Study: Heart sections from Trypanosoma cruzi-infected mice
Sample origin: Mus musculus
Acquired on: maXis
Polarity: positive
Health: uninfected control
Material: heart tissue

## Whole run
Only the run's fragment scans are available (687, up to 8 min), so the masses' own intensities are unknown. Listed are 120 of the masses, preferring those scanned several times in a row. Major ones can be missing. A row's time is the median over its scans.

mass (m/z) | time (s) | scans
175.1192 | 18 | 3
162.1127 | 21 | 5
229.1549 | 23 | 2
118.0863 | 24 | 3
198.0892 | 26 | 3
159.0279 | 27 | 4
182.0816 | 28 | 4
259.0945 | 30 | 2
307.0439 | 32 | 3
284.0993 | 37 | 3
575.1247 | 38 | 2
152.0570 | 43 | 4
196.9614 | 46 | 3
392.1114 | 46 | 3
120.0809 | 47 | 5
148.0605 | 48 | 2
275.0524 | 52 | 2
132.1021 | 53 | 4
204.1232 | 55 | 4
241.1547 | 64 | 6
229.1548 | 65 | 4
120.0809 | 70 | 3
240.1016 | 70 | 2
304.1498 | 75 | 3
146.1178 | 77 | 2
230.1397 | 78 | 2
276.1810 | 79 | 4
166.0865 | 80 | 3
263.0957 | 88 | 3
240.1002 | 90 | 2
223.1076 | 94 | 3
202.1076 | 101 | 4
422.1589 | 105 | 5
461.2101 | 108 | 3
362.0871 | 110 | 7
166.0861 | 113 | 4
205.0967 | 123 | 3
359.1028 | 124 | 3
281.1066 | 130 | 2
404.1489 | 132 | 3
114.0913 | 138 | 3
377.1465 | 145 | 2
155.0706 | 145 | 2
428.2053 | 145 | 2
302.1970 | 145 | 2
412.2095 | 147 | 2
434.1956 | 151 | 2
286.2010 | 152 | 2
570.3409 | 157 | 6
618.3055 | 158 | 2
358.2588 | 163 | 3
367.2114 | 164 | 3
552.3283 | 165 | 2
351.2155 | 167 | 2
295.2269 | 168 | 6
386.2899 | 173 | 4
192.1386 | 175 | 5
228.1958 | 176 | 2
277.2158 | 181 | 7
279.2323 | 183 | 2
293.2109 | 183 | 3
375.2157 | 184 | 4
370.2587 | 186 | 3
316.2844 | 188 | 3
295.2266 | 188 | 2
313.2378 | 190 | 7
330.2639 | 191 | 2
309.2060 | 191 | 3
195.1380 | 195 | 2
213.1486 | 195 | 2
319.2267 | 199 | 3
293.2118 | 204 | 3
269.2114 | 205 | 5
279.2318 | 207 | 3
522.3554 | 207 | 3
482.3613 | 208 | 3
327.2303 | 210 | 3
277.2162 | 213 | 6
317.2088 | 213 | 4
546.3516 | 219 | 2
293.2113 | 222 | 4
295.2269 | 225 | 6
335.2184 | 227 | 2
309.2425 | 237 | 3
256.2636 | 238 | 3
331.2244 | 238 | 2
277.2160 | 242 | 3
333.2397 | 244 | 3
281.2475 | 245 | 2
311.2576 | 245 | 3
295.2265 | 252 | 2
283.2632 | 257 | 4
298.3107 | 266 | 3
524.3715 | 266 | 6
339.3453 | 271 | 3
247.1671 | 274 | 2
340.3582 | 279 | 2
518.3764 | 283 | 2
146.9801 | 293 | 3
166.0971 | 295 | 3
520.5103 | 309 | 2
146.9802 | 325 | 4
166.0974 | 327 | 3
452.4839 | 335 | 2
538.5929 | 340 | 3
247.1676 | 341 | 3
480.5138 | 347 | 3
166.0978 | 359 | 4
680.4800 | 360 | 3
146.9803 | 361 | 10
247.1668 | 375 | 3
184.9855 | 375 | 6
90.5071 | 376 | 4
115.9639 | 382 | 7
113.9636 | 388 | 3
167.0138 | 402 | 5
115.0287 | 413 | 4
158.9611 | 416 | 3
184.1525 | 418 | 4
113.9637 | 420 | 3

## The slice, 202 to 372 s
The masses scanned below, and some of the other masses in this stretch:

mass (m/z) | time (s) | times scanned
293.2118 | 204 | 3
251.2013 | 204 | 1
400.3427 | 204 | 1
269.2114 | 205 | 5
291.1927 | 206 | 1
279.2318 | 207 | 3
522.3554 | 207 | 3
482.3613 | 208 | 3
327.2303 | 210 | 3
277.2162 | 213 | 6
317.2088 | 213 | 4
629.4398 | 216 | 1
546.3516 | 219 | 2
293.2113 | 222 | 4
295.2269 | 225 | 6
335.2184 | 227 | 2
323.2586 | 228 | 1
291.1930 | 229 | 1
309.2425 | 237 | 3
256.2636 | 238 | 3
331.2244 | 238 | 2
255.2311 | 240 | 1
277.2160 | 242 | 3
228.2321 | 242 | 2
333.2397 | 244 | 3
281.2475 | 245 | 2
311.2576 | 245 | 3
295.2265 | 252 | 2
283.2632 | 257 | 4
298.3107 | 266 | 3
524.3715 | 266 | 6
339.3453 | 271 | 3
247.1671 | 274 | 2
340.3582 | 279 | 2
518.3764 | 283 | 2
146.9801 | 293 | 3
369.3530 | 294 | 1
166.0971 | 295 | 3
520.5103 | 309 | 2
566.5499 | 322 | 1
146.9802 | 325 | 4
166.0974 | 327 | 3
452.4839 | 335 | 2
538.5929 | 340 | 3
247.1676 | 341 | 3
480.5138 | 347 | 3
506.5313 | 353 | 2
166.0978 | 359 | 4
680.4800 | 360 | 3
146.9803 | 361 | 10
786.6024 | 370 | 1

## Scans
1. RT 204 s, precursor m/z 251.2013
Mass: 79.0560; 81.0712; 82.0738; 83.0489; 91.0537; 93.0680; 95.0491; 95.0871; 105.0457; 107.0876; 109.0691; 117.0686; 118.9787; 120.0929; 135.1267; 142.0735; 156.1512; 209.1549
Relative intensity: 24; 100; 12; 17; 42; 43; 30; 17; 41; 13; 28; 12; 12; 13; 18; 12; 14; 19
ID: Best ion formula, uncertain: C16H27O2+.

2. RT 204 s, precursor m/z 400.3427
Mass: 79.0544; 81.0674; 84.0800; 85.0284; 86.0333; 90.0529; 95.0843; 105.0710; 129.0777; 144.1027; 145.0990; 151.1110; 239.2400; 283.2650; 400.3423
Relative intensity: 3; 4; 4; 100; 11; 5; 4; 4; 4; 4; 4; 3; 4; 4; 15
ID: Ion formula C23H46NO4+; adduct and structure open. Estimated probability 0.99. Class: Fatty Acyls.
Peaks:
  85.0284: C4H5O2+
  105.0710: C8H9+
  283.2650: C18H35O2+ (loss of C5H11NO2)
  400.3423: C23H46NO4+ precursor

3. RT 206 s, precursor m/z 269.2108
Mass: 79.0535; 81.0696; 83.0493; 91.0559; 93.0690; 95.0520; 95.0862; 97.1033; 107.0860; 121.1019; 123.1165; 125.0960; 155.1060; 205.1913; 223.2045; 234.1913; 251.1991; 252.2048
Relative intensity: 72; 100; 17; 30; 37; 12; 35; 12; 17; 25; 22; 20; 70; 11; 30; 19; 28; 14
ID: Ion formula C16H29O3+; adduct and structure open. Estimated probability 0.99.
Peaks:
  79.0535: C6H7+ (loss of C10H22O3)
  81.0696: C6H9+ (loss of C10H20O3)
  83.0493: C5H7O+ (loss of C11H22O2)
  93.0690: C7H9+ (loss of C9H20O3)
  95.0862: C7H11+ (loss of C9H18O3)
  107.0860: C8H11+ (loss of C8H18O3)
  121.1019: C9H13+ (loss of C7H16O3)
  123.1165: C9H15+ (loss of C7H14O3)
  125.0960: C8H13O+ (loss of C8H16O2)
  155.1060: C9H15O2+ (loss of C7H14O)
  223.2045: C15H27O+ (loss of CH2O2)
  251.1991: C16H27O2+ (loss of H2O)

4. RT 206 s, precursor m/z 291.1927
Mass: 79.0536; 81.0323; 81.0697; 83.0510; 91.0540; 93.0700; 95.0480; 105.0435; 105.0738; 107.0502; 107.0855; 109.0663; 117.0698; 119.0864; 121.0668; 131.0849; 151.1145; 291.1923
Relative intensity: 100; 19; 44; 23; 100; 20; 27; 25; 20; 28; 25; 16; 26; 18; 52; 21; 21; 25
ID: Ion formula C16H28NaO3+; adduct and structure open. Another ion of the same compound would help confirm this. Estimated probability 0.97.
Peaks:
  79.0536: C6H7+
  81.0697: C6H9+
  91.0540: C7H7+
  93.0700: C7H9+ (loss of C9H19NaO3)
  95.0480: C6H7O+ (loss of C10H21NaO2)
  107.0502: C7H7O+
  107.0855: C8H11+ (loss of C8H17NaO3)
  117.0698: C9H9+
  119.0864: C9H11+
  131.0849: C10H11+
  291.1923: C16H28NaO3+ precursor

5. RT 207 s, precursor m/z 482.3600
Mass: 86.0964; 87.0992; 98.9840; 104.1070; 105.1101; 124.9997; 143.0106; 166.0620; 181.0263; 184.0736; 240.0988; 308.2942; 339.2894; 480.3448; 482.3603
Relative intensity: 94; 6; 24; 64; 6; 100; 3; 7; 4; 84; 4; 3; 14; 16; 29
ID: C24H52NO6P, [M+H]+: LPC O-16:0 or an isomer (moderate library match). Class: ether lysophosphatidylcholine.
Peaks:
  86.0964: C5H12N+
  98.9840: H4O4P+
  104.1070: C5H14NO+
  124.9997: C2H6O4P+
  184.0736: C5H15NO4P+
  482.3603: C24H53NO6P+ precursor

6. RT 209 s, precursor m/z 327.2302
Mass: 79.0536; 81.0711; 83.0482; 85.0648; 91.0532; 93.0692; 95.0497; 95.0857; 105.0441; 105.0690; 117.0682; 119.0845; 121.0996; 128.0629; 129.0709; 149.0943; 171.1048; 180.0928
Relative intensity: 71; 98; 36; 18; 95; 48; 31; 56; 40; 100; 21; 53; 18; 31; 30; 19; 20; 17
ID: Best ion formula, uncertain: C20H32NaO2+. Estimated probability 0.63.
Peaks:
  79.0536: C6H7+
  83.0482: C5H7O+
  85.0648: C5H9O+
  91.0532: C7H7+
  93.0692: C7H9+
  95.0497: C6H7O+
  95.0857: C7H11+
  105.0690: C8H9+
  119.0845: C9H11+
  128.0629: C10H8+•
  129.0709: C10H9+
  149.0943: C8H14NaO+ (loss of C12H18O)

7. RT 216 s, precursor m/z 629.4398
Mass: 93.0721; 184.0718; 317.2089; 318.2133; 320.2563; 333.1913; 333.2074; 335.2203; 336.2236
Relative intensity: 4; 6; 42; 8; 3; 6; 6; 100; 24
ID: Likely formula C36H62O7 ([M+Na]+, ion C36H62NaO7+). Estimated probability 0.74.
Peaks:
  333.1913: C16H29O7+
  333.2074: C20H29O4+

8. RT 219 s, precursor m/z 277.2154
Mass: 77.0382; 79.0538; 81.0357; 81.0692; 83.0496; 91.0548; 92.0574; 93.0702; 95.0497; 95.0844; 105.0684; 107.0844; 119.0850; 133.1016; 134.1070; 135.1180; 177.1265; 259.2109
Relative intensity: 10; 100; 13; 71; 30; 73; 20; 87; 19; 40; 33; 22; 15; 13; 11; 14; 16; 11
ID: Ion formula C18H29O2+; adduct and structure open. Estimated probability 1.00.
Peaks:
  77.0382: C6H5+
  79.0538: C6H7+ (loss of C12H22O2)
  81.0692: C6H9+ (loss of C12H20O2)
  83.0496: C5H7O+ (loss of C13H22O)
  91.0548: C7H7+ (loss of C11H22O2)
  93.0702: C7H9+ (loss of C11H20O2)
  95.0497: C6H7O+ (loss of C12H22O)
  95.0844: C7H11+ (loss of C11H18O2)
  119.0850: C9H11+ (loss of C9H18O2)
  133.1016: C10H13+ (loss of C8H16O2)
  177.1265: C12H17O+ (loss of C6H12O)

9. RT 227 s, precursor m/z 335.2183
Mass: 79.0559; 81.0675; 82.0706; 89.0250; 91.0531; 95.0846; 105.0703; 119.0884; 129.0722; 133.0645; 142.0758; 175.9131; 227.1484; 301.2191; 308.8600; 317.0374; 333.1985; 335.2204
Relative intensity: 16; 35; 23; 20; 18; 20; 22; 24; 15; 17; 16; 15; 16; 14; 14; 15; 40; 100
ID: Best ion formula, uncertain: C18H32NaO4+. A better scan would help confirm this. Some main peaks are unassigned, so the spectrum may be mixed.

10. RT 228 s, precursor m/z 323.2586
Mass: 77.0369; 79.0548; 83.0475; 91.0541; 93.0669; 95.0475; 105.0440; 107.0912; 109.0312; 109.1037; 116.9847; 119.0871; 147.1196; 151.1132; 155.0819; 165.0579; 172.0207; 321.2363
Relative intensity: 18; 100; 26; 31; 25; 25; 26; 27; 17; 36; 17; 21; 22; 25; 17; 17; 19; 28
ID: Ion formula C20H35O3+; adduct and structure open. Some main peaks are unassigned, so the spectrum may be mixed.

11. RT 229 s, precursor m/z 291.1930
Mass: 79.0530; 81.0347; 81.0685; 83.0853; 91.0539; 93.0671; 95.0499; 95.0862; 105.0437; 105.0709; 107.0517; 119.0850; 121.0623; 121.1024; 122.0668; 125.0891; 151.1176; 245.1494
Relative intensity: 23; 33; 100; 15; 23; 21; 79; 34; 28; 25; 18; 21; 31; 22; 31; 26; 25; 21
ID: Fragments with one fitting formula: 119.0850 C9H11+, 95.0862 C7H11+, 95.0499 C6H7O+, 91.0539 C7H7+, 83.0853 C6H11+. Possible markers: 91.0539 (benzyl or tropylium).

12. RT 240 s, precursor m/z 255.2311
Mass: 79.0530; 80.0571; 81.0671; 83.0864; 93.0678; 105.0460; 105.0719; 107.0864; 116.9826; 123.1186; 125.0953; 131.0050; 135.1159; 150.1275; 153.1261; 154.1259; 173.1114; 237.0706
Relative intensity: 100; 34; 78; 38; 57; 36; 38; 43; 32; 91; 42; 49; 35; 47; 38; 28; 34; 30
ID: Best ion formula, uncertain: C16H31O2+. Some main peaks are unassigned, so the spectrum may be mixed.

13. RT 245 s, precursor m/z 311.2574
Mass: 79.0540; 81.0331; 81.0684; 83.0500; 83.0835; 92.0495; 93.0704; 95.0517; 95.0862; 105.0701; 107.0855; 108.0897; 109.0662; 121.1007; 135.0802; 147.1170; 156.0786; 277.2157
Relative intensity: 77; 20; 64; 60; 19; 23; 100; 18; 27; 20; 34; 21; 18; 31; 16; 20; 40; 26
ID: Ion formula C19H35O3+; adduct and structure open. Estimated probability 0.95.
Peaks:
  79.0540: C6H7+
  81.0331: C5H5O+
  83.0500: C5H7O+
  93.0704: C7H9+
  95.0862: C7H11+
  105.0701: C8H9+
  107.0855: C8H11+
  121.1007: C9H13+ (loss of C10H22O3)
  135.0802: C9H11O+
  147.1170: C11H15+
  277.2157: C18H29O2+

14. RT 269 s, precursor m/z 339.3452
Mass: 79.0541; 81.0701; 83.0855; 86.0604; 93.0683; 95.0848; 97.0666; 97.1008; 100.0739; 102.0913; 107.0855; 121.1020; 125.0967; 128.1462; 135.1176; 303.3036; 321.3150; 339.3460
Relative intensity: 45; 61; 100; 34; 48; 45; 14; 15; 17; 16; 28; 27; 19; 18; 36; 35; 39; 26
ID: Tentatively the lipid FA 22:1 amide (C22H43NO, [M+H]+). The selected precursor is its M+1 isotope peak. Estimated probability 0.53.

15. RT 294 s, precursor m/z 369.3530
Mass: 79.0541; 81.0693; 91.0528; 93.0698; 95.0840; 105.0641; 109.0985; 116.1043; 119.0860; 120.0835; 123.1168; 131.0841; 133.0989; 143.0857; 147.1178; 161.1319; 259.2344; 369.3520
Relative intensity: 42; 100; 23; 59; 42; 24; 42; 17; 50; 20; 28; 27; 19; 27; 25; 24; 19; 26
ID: Best ion formula, uncertain: C27H45+.

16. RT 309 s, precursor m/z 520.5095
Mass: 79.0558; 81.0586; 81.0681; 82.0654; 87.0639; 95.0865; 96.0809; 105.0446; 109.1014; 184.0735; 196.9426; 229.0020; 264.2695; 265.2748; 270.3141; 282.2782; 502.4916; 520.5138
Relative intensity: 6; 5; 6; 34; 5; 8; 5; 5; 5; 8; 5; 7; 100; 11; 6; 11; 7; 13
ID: The fragments point to ceramide: Cer 18:1;O2/16:0, C34H67NO3, [M+H-H2O]+.
Peaks:
  82.0654: C5H8N+
  95.0865: C7H11+
  96.0809: C6H10N+
  109.1014: C8H13+
  264.2695: C18H34N+
  270.3141: C18H40N+
  282.2782: C18H36NO+
  520.5138: C34H66NO2+ precursor

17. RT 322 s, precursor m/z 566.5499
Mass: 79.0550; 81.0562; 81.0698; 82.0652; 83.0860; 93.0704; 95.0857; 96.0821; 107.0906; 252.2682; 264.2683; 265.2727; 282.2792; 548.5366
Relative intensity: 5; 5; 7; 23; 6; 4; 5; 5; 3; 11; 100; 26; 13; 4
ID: The fragments point to ceramide: Cer 18:1;O2/18:0, C36H71NO3, [M+H]+.
Peaks:
  79.0550: C6H7+
  81.0698: C6H9+
  82.0652: C5H8N+
  83.0860: C6H11+
  93.0704: C7H9+
  95.0857: C7H11+
  252.2682: C17H34N+
  264.2683: C18H34N+
  282.2792: C18H36NO+

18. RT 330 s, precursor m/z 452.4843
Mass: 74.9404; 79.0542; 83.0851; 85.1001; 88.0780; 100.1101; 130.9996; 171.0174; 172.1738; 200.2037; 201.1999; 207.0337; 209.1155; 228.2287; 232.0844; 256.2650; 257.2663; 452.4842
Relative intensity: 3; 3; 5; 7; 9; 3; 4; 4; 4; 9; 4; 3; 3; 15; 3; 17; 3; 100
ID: Best ion formula, uncertain: C30H62NO+.

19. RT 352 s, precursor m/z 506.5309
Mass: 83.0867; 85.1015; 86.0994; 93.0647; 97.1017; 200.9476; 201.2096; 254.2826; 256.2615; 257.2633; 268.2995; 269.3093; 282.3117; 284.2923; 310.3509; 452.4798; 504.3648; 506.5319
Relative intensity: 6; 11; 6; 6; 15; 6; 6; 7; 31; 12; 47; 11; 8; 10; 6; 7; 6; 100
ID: Best ion formula, uncertain: C34H68NO+.

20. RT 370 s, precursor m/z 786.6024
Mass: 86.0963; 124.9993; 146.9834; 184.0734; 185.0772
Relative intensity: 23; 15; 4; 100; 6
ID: Ion formula C44H85NO8P+; adduct and structure open. Estimated probability 1.00. Class: Glycerophospholipids.
Peaks:
  86.0963: C5H12N+
  124.9993: C2H6O4P+
  184.0734: C5H15NO4P+

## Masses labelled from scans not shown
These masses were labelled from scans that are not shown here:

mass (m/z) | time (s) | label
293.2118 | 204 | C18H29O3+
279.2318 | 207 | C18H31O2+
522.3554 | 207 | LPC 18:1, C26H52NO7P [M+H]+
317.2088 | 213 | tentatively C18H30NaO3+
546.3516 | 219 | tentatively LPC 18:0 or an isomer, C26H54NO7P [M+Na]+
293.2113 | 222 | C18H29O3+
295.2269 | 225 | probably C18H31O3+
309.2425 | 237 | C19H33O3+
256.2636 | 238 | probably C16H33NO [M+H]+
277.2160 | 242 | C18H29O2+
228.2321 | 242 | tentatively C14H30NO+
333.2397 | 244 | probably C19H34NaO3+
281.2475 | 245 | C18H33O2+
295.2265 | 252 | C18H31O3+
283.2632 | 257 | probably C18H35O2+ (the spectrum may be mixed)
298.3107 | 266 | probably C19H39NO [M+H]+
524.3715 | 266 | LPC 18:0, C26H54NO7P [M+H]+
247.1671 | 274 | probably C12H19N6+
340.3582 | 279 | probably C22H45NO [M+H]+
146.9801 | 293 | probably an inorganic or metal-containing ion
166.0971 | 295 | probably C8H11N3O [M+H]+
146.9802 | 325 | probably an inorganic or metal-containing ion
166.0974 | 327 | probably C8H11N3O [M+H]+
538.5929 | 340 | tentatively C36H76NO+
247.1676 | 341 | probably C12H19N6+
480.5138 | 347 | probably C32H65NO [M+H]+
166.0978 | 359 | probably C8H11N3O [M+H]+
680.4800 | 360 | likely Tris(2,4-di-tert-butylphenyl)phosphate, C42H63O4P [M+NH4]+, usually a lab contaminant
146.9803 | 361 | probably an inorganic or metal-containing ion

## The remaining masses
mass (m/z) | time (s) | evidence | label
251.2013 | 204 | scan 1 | tentatively C16H27O2+
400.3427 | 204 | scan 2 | C23H46NO4+
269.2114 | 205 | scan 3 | C16H29O3+
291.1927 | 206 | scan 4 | probably C16H28NaO3+
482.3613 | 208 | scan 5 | tentatively LPC O-16:0 or an isomer, C24H52NO6P [M+H]+
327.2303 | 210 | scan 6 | tentatively C20H32NaO2+
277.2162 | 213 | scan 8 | C18H29O2+
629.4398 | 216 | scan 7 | probably C36H62O7 [M+Na]+
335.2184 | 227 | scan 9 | tentatively C18H32NaO4+ (the spectrum may be mixed)
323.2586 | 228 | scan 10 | probably C20H35O3+ (the spectrum may be mixed)
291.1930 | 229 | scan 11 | unassigned
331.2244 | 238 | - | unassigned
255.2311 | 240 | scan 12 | tentatively C16H31O2+ (the spectrum may be mixed)
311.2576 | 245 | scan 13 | C19H35O3+
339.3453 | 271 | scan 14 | perhaps an isotope peak of C22H44NO+
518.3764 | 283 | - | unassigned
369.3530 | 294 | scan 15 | tentatively C27H45+
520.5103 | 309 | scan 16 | Cer 18:1;O2/16:0, C34H67NO3 [M+H-H2O]+
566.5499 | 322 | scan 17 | Cer 18:1;O2/18:0, C36H71NO3 [M+H]+
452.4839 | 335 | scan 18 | tentatively C30H62NO+
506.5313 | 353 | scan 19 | tentatively C34H68NO+
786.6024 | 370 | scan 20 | C44H85NO8P+